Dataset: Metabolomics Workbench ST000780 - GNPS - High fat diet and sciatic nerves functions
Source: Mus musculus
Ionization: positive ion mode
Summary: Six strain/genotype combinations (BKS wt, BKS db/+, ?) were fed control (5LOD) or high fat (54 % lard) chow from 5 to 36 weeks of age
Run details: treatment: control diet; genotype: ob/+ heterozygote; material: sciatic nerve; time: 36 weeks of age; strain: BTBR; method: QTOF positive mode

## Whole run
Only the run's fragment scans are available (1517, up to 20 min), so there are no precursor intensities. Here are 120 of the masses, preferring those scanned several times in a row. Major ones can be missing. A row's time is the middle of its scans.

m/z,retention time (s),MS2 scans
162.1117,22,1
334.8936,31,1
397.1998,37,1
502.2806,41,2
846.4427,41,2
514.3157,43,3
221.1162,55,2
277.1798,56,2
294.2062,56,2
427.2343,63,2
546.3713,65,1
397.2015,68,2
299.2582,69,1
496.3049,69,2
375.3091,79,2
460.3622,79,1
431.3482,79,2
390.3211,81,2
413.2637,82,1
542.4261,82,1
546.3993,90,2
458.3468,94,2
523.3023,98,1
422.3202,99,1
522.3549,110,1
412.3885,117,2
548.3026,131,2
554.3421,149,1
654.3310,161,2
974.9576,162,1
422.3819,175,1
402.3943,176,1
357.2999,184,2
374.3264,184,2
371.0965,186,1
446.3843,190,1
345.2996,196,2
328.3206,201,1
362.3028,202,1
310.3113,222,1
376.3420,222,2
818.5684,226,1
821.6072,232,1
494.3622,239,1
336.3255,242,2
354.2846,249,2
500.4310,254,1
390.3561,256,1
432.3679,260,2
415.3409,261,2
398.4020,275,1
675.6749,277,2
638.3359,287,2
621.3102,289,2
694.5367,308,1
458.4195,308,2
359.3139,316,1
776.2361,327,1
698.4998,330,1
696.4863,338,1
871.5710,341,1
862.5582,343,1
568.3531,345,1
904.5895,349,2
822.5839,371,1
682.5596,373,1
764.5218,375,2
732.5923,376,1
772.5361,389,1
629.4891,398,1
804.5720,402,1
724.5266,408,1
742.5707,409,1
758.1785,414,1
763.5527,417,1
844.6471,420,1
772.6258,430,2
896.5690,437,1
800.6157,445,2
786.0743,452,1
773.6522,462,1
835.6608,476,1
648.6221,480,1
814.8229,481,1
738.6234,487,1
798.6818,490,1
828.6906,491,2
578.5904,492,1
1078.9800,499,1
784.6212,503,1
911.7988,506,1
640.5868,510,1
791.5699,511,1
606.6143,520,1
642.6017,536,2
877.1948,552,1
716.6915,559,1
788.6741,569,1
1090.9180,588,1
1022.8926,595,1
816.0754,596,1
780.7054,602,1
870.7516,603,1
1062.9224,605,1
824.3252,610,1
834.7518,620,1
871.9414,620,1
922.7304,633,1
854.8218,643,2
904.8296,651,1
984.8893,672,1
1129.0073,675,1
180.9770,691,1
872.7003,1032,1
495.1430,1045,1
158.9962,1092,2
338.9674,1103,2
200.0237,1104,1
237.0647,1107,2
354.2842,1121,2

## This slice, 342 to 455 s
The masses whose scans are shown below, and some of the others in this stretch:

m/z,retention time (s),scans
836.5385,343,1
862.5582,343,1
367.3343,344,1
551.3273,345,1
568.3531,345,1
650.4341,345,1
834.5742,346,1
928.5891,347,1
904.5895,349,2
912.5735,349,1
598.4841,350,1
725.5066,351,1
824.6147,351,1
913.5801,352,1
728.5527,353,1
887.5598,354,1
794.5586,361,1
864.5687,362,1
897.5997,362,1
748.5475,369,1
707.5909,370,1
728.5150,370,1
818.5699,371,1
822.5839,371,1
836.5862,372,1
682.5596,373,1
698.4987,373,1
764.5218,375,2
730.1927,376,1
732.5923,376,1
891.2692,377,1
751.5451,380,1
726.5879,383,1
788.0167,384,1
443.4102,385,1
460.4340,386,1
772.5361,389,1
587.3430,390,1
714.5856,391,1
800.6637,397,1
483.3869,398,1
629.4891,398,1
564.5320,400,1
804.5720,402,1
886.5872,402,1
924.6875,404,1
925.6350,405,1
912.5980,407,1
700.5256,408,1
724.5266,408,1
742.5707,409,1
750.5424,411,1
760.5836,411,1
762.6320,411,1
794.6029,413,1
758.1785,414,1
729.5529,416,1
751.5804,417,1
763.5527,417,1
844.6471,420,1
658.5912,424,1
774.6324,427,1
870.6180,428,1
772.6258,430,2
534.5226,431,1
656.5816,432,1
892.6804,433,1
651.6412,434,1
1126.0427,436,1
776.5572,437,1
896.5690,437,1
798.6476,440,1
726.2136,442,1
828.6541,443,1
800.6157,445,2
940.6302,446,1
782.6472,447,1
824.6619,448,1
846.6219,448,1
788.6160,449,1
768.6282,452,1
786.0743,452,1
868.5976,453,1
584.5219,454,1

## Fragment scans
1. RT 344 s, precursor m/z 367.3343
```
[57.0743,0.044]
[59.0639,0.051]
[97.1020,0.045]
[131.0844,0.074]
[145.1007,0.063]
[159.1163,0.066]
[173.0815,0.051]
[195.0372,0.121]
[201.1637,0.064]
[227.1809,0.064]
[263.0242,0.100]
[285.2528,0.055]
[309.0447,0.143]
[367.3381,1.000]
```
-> Best ion formula, uncertain: C27H43+. A better scan would help confirm this.

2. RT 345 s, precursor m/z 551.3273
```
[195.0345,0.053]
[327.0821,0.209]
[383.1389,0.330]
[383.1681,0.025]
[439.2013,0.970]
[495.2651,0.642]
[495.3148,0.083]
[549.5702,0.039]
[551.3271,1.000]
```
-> Tentatively bis(2,4-ditert-butylphenyl) phenyl phosphate, CC(C)(C)c1ccc(OP(=O)(Oc2ccccc2)Oc2ccc(C(C)(C)C)cc2C(C)(C)C)c(C(C)(C)C)c1 (C34H47O4P, [M+H]+). Class: Organic phosphoric acids and derivatives.
Structure candidates for C34H47O4P [M+H]+, most likely first: 0.55 bis(2,4-ditert-butylphenyl) phenyl phosphate, CC(C)(C)c1ccc(OP(=O)(Oc2ccccc2)Oc2ccc(C(C)(C)C)cc2C(C)(C)C)c(C(C)(C)C)c1; 0.45 other
Fragment ions: 383.1389 C22H24O4P+ loss of C12H24; 439.2013 C26H32O4P+ loss of C8H16; 495.2651 C30H40O4P+ loss of C4H8; 551.3271 C34H48O4P+ (precursor)

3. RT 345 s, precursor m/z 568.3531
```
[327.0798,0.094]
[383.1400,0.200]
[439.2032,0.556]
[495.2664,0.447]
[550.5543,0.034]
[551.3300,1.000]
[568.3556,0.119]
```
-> Elutes with scan 2, and together they fit one molecule, C34H47O4P, as [M+H]+ there and [M+NH4]+ here. That would make the ion C34H51NO4P+.
Structure candidates for C34H47O4P [M+NH4]+, most likely first: 0.22 bis(2,4-ditert-butylphenyl) phenyl phosphate, CC(C)(C)c1ccc(OP(=O)(Oc2ccccc2)Oc2ccc(C(C)(C)C)cc2C(C)(C)C)c(C(C)(C)C)c1; 0.12 CC(C)(C)c1ccc(OP(=O)(Oc2ccc(C(C)(C)C)cc2)Oc2ccc(C(C)(C)C)cc2C(C)(C)C)cc1 (in silico); 0.66 other
Fragment ions: 327.0798 C18H16O4P+; 383.1400 C22H24O4P+ loss of C12H27N; 439.2032 C26H32O4P+ loss of C8H19N; 495.2664 C30H40O4P+ loss of C4H11N; 551.3300 C34H48O4P+ loss of NH3; 568.3556 C34H51NO4P+ (precursor)

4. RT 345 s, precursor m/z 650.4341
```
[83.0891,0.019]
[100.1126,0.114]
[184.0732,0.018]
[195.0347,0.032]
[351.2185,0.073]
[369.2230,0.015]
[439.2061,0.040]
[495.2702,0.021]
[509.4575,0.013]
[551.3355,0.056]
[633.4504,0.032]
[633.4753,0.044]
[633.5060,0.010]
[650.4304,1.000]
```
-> Small ions: 100.1126 C6H14N+. Ranked ion formulas (unconfirmed): C31H66NNaO9P+ 0.10.

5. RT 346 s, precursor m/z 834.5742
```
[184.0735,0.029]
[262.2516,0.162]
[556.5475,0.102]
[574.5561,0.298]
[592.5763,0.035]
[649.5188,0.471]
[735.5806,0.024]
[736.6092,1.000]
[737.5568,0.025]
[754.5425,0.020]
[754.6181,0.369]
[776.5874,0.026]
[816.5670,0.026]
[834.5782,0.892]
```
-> Likely the lipid SHexCer 38:2;O2 (C44H83NO11S, [M+H]+).
Fragment ions: 262.2516 C18H32N+; 574.5561 C38H72NO2+; 736.6092 C44H82NO7+ loss of H2O4S; 754.6181 C44H84NO8+ loss of SO3; 834.5782 C44H84NO11S+ (precursor)

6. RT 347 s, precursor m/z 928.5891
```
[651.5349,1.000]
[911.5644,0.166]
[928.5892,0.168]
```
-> A weak lead: PI 40:6, C49H83O13P, [M+NH4]+.
Fragment ions: 911.5644 C49H84O13P+ loss of NH3; 928.5892 C49H87NO13P+ (precursor)

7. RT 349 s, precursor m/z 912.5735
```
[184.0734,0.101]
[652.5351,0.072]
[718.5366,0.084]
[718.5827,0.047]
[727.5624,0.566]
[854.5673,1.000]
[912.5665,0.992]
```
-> Level 3: PS 46:10 | C52H82NO10P | [M+H]+.
Fragment ions: 854.5673 C50H81NO8P+ loss of C2H2O2; 912.5665 C52H83NO10P+ (precursor)

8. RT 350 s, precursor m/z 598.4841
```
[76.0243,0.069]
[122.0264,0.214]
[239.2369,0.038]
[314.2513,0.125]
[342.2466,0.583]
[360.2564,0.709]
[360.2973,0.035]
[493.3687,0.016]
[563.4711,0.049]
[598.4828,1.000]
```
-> Best ion formula, uncertain: C35H68NO4S+. Class: Carboxylic acids and derivatives.
Structure candidates for C35H67NO4S [M+H]+, most likely first: 0.24 2-[di(hexadecanoyl)amino]-3-sulfanylpropanoic acid, CCCCCCCCCCCCCCCC(=O)N(C(=O)CCCCCCCCCCCCCCC)C(CS)C(=O)O; 0.13 2-(hexadecanoylamino)-3-hexadecanoylsulfanylpropanoic acid, CCCCCCCCCCCCCCCC(=O)NC(CSC(=O)CCCCCCCCCCCCCCC)C(=O)O; 0.63 other
Fragment ions: 122.0264 C3H8NO2S+; 239.2369 C16H31O+; 342.2466 C19H36NO2S+; 360.2564 C19H38NO3S+; 598.4828 C35H68NO4S+ (precursor)

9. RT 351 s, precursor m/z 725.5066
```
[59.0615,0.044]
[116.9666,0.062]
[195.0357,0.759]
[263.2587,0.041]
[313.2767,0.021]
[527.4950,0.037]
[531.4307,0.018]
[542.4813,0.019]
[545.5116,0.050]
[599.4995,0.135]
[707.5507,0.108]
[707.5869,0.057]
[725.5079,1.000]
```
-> Best ion formula, uncertain: C41H74O8P+. A better scan would help confirm this.
Structure candidates for C41H73O8P [M+H]+, most likely first: 0.29 CCCCCC=CCC=CCC=CCC=CCCCC(=O)OC(COC(=O)CCCCCCCCCCCCCCC)COP(=O)(O)OCC; 0.07 CCCCCC=CCC=CCCCCCCCC(=O)OCC(COP(=O)(O)OCC)OC(=O)CCCCCCCC=CCC=CCCCCC; 0.64 other

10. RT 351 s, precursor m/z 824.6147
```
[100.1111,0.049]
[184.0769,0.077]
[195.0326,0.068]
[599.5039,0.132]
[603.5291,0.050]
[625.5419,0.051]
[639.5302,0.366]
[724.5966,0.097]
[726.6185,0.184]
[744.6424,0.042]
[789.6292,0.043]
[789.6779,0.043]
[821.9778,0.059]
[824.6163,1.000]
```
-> Best ion formula, uncertain: C47H87NO8P+.
Fragment ions: 100.1111 C6H14N+; 184.0769 C12H10NO+; 599.5039 C39H67O4+; 724.5966 C43H83NO5P+ loss of C4H4O3; 726.6185 C43H85NO5P+ loss of C4H2O3; 824.6163 C47H87NO8P+ (precursor)

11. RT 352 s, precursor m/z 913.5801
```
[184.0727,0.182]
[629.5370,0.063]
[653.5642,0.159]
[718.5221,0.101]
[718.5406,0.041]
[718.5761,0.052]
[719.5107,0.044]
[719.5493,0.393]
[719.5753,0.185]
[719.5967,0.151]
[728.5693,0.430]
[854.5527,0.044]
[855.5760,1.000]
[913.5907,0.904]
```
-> A weak lead: PS 46:10, C52H82NO10P, [M+H]+. The selected precursor is its M+1 isotope peak.

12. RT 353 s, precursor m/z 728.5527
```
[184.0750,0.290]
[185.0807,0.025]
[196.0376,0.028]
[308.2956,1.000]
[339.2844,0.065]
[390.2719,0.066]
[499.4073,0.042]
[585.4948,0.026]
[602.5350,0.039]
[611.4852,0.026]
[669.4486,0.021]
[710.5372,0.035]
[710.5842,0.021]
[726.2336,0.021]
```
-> Ion C41H79NO7P+, likely [M+H]+ of C41H78NO7P; structure open. Class: Glycerophospholipids.
Structure candidates for C41H78NO7P [M+H]+, most likely first: 0.10 CCCCCC=CCC=CCCCCCCCCOCC(O)COP(=O)(O)OCCNC(=O)CCCCCCCCCC=CCCCCCC; 0.90 other
Fragment ions: 308.2956 C20H38NO+

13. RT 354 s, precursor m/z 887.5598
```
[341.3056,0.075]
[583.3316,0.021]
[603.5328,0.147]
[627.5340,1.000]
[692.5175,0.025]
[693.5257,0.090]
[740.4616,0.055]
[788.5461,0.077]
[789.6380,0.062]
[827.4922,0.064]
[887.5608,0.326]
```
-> A weak lead: PI 38:4, C47H83O13P, [M+H]+.
Fragment ions: 341.3056 C21H41O3+; 627.5340 C41H71O4+; 887.5608 C47H84O13P+ (precursor)

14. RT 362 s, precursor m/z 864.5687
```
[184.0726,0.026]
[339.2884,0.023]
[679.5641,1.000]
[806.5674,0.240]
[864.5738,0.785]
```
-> PS 42:6, C48H82NO10P, [M+H]+; phosphatidylserine by its class-specific fragments.
Fragment ions: 806.5674 C46H81NO8P+ loss of C2H2O2; 864.5738 C48H83NO10P+ (precursor)

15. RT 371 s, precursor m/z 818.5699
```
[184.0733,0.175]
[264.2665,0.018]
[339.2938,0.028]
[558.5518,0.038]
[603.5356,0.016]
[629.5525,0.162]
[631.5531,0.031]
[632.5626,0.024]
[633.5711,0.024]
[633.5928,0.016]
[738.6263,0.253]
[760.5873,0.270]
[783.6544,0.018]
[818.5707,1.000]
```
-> The ion is best explained as C47H81NO8P+.
Fragment ions: 184.0733 C5H15NO4P+; 264.2665 C18H34N+; 603.5356 C39H71O4+; 629.5525 C41H73O4+ loss of C6H8NO4P; 632.5626 C40H74NO4+ loss of C7H7O4P; 633.5928 C45H77O+ loss of C2H4NO7P; 818.5707 C47H81NO8P+ (precursor)

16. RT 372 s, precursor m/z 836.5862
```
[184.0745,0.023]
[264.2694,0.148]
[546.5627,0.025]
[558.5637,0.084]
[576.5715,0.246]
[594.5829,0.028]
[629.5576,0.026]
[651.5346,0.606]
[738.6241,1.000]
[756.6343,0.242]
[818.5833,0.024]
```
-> [M+H]+ of SHexCer 38:1;O2, C44H85NO11S.
Fragment ions: 264.2694 C18H34N+; 558.5637 C38H72NO+; 576.5715 C38H74NO2+; 738.6241 C44H84NO7+ loss of H2O4S; 756.6343 C44H86NO8+ loss of SO3

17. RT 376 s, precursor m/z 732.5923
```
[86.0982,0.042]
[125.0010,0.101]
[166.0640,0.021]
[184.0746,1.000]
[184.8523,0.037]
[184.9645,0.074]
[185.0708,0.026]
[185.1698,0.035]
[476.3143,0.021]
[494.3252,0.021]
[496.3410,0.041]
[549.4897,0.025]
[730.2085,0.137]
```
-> Lipid: PC O-33:1 (C41H82NO7P, [M+H]+). Sum composition; the individual chains are not resolved.
Fragment ions: 125.0010 C2H6O4P+; 496.3410 C24H51NO7P+

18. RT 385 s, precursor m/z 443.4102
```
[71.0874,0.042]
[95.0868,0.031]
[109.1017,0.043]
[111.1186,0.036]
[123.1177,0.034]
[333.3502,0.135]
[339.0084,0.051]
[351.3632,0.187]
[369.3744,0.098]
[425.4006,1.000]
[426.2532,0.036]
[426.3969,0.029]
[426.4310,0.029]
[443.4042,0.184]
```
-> Best ion formula, uncertain: C27H55O4+. Another ion of the same compound would help confirm this.
Fragment ions: 109.1017 C8H13+; 333.3502 C24H45+; 351.3632 C24H47O+ loss of C3H8O3; 369.3744 C24H49O2+ loss of C3H6O2; 425.4006 C27H53O3+ loss of H2O

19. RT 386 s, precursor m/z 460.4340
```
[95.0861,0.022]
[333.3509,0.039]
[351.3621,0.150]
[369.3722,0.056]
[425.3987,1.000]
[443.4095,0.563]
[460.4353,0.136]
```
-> Ion C27H58NO4+, likely [M+NH4]+ of C27H54O4; structure open. Class: Glycerolipids.
Fragment ions: 351.3621 C24H47O+; 369.3722 C24H49O2+ loss of C3H9NO2; 425.3987 C27H53O3+ loss of H2O + NH3; 443.4095 C27H55O4+ loss of NH3; 460.4353 C27H58NO4+ (precursor)

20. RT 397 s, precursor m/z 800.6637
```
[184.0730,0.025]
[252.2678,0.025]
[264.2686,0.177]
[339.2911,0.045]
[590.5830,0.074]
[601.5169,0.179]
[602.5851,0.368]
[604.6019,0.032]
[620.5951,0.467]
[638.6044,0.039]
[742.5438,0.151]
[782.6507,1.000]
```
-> The ion is C46H90NO9+. Class: Fatty Acyls.
Fragment ions: 264.2686 C18H34N+; 339.2911 C21H39O3+; 590.5830 C39H76NO2+; 602.5851 C40H76NO2+ loss of C6H14O7; 620.5951 C40H78NO3+ loss of C6H12O6; 782.6507 C46H88NO8+ loss of H2O

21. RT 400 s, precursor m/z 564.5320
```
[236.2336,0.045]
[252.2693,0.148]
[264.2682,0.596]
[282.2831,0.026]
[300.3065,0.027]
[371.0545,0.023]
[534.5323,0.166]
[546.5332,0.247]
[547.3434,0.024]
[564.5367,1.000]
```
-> Level 3: Cer 18:1;O2/18:1 | C36H69NO3 | [M+H]+. Double-bond positions are not determined.
Fragment ions: 252.2693 C17H34N+; 264.2682 C18H34N+; 564.5367 C36H70NO3+ (precursor)

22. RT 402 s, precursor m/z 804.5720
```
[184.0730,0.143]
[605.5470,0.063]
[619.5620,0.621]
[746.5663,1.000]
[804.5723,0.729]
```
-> [M+H]+ of PS 37:1, C43H82NO10P (rule-based lipid annotation).
Fragment ions: 746.5663 C41H81NO8P+ loss of C2H2O2; 804.5723 C43H83NO10P+ (precursor)

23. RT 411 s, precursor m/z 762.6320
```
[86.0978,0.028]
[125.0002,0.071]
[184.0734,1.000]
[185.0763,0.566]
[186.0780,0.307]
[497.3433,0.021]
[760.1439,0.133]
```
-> [M+H]+ of PC O-35:0, C43H88NO7P (rule-based lipid annotation).
Fragment ions: 125.0002 C2H6O4P+; 184.0734 C5H15NO4P+

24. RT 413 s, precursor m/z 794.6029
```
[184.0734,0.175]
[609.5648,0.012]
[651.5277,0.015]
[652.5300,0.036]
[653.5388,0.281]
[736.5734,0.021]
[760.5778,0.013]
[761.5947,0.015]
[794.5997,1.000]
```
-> ether phosphatidylcholine; PC O-38:5; C46H84NO7P; [M+H]+.
Fragment ions: 184.0734 C5H15NO4P+; 609.5648 C42H73O2+ loss of C4H12NO5P; 652.5300 C35H75NO7P+ loss of C11H10; 794.5997 C46H85NO7P+ (precursor)

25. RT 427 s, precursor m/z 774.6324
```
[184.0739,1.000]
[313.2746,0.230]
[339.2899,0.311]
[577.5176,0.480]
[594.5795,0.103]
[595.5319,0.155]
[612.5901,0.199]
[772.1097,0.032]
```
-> ether phosphatidylcholine; PC O-36:1; C44H88NO7P; [M+H]+.
Fragment ions: 184.0739 C5H15NO4P+; 313.2746 C19H37O3+; 339.2899 C21H39O3+; 577.5176 C37H69O4+

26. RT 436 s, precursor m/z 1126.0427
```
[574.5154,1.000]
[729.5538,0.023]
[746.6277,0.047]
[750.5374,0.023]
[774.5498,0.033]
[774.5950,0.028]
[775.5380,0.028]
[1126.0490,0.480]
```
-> Best ion formula, uncertain: C70H138N2NaO6+. Another ion of the same compound would help confirm this. Some main peaks are unassigned, so the spectrum may be mixed.

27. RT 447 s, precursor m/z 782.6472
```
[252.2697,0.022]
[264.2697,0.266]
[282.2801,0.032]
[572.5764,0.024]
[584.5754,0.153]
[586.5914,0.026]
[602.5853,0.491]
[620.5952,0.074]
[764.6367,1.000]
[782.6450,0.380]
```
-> The ion is C46H88NO8+. Class: Sphingolipids.
Fragment ions: 264.2697 C18H34N+; 584.5754 C40H74NO+ loss of C6H14O7; 602.5853 C40H76NO2+ loss of C6H12O6; 620.5952 C40H78NO3+ loss of C6H10O5; 764.6367 C46H86NO7+ loss of H2O; 782.6450 C46H88NO8+ (precursor)

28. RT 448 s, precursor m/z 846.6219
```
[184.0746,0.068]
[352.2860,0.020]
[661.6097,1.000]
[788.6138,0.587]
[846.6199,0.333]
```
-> PS 40:1, C46H88NO10P, [M+H]+; phosphatidylserine by its class-specific fragments. Only the total of carbons and double bonds is known.
Fragment ions: 788.6138 C44H87NO8P+ loss of C2H2O2; 846.6199 C46H89NO10P+ (precursor)

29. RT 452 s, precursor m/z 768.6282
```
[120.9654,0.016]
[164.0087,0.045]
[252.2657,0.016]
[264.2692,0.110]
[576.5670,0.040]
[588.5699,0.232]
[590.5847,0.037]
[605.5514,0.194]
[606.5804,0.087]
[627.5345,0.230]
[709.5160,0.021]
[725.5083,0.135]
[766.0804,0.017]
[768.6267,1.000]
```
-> HexCer 18:1;O2/21:1, C45H85NO8, [M+H]+; hexosylceramide by its class-specific fragments.
Fragment ions: 264.2692 C18H34N+; 576.5670 C38H74NO2+ loss of C7H12O6; 588.5699 C39H74NO2+ loss of C6H12O6; 590.5847 C39H76NO2+ loss of C6H10O6; 605.5514 C39H73O4+ loss of C6H13NO4; 606.5804 C39H76NO3+ loss of C6H10O5

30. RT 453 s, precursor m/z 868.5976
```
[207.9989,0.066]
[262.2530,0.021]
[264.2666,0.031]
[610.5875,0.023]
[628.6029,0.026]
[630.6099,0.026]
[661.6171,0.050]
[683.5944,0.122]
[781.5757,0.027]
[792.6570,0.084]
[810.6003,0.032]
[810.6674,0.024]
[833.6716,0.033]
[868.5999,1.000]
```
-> Comes out with scan 28, and together they fit one molecule, C46H88NO10P, as [M+H]+ there and [M+Na]+ here. Likely the lipid PS 40:1 (C46H88NO10P, [M+Na]+). Another ion of the same compound would help confirm this.

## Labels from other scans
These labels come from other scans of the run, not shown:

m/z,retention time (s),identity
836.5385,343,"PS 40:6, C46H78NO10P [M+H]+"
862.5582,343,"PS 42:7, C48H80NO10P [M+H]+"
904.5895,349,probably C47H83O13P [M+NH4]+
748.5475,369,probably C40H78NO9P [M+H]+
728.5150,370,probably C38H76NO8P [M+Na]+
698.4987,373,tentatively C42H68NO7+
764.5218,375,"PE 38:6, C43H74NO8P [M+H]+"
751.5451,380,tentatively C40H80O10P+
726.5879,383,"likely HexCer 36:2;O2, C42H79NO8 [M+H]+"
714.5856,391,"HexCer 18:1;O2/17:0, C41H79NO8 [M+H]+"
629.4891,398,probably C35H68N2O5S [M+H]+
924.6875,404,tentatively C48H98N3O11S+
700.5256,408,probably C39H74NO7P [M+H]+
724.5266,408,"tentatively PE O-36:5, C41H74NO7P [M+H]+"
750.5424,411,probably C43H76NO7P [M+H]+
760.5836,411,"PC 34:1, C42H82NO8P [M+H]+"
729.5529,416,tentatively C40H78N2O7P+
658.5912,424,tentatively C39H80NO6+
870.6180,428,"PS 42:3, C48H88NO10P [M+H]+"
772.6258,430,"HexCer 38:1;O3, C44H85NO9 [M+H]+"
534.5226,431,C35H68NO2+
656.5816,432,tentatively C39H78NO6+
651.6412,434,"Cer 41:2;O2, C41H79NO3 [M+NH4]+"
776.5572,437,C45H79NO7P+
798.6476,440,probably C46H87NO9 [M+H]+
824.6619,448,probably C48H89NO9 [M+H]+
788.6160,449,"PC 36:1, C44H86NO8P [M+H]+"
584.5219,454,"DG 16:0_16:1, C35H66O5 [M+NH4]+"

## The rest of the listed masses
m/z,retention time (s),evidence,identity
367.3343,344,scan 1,tentatively C27H43+
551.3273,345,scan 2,"tentatively bis(2,4-ditert-butylphenyl) phenyl phosphate, C34H47O4P [M+H]+, usually a lab contaminant"
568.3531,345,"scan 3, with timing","probably [M+NH4]+ of the molecule that gives 551.3273 (tentatively bis(2,4-ditert-butylphenyl) phenyl phosphate), usually a lab contaminant"
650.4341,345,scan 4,unassigned
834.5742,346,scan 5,"likely SHexCer 38:2;O2, C44H83NO11S [M+H]+"
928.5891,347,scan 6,"tentatively PI 40:6, C49H83O13P [M+NH4]+"
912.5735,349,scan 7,"PS 46:10, C52H82NO10P [M+H]+"
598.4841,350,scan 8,tentatively C35H68NO4S+
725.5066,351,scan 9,tentatively C41H74O8P+
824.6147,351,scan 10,tentatively C47H87NO8P+
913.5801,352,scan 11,perhaps an isotope peak of C52H83NO10P+
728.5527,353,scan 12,probably C41H78NO7P [M+H]+
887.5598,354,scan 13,"tentatively PI 38:4, C47H83O13P [M+H]+"
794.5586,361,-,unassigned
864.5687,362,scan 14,"PS 42:6, C48H82NO10P [M+H]+"
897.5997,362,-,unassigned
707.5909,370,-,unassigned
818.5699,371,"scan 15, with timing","C47H81NO8P+, though it may just be [M+H-H2O]+ of the molecule that gives 836.5862 (SHexCer 38:1;O2)"
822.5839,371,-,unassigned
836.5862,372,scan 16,"SHexCer 38:1;O2, C44H85NO11S [M+H]+"
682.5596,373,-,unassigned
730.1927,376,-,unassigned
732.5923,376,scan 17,"PC O-33:1, C41H82NO7P [M+H]+"
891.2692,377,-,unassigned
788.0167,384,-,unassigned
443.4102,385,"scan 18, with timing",probably [M+H]+ of the molecule that gives 460.4340 (C27H54O4)
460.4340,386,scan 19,probably C27H54O4 [M+NH4]+
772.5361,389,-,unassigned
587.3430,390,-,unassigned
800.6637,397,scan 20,C46H90NO9+
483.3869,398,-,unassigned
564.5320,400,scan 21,"Cer 18:1;O2/18:1, C36H69NO3 [M+H]+"
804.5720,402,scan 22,"PS 37:1, C43H82NO10P [M+H]+"
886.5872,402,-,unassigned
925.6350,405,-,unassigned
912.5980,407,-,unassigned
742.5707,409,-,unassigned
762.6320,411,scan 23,"PC O-35:0, C43H88NO7P [M+H]+"
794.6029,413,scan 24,"PC O-38:5, C46H84NO7P [M+H]+"
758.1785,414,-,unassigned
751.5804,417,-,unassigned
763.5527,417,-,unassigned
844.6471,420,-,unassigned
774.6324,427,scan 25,"PC O-36:1, C44H88NO7P [M+H]+"
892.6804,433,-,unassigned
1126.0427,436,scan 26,tentatively C70H138N2NaO6+ (the spectrum may be mixed)
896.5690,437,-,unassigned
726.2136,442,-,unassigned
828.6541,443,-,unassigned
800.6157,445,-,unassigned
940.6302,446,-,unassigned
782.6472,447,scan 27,C46H88NO8+
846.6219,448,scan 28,"PS 40:1, C46H88NO10P [M+H]+"
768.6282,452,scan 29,"HexCer 18:1;O2/21:1, C45H85NO8 [M+H]+"
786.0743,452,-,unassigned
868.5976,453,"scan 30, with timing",probably [M+Na]+ of the molecule that gives 846.6219 (PS 40:1)

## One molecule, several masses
- At 345 s, 2 masses probably come from one molecule, tentatively bis(2,4-ditert-butylphenyl) phenyl phosphate (C34H47O4P), usually a lab contaminant: 551.3273 [M+H]+ and 568.3531 [M+NH4]+.
- At 386 s, 2 masses probably come from one molecule, C27H54O4: 460.4340 [M+NH4]+ and 443.4102 [M+H]+.
- At 448 s, 2 masses probably come from one molecule, PS 40:1 (C46H88NO10P): 846.6219 [M+H]+ and 868.5976 [M+Na]+.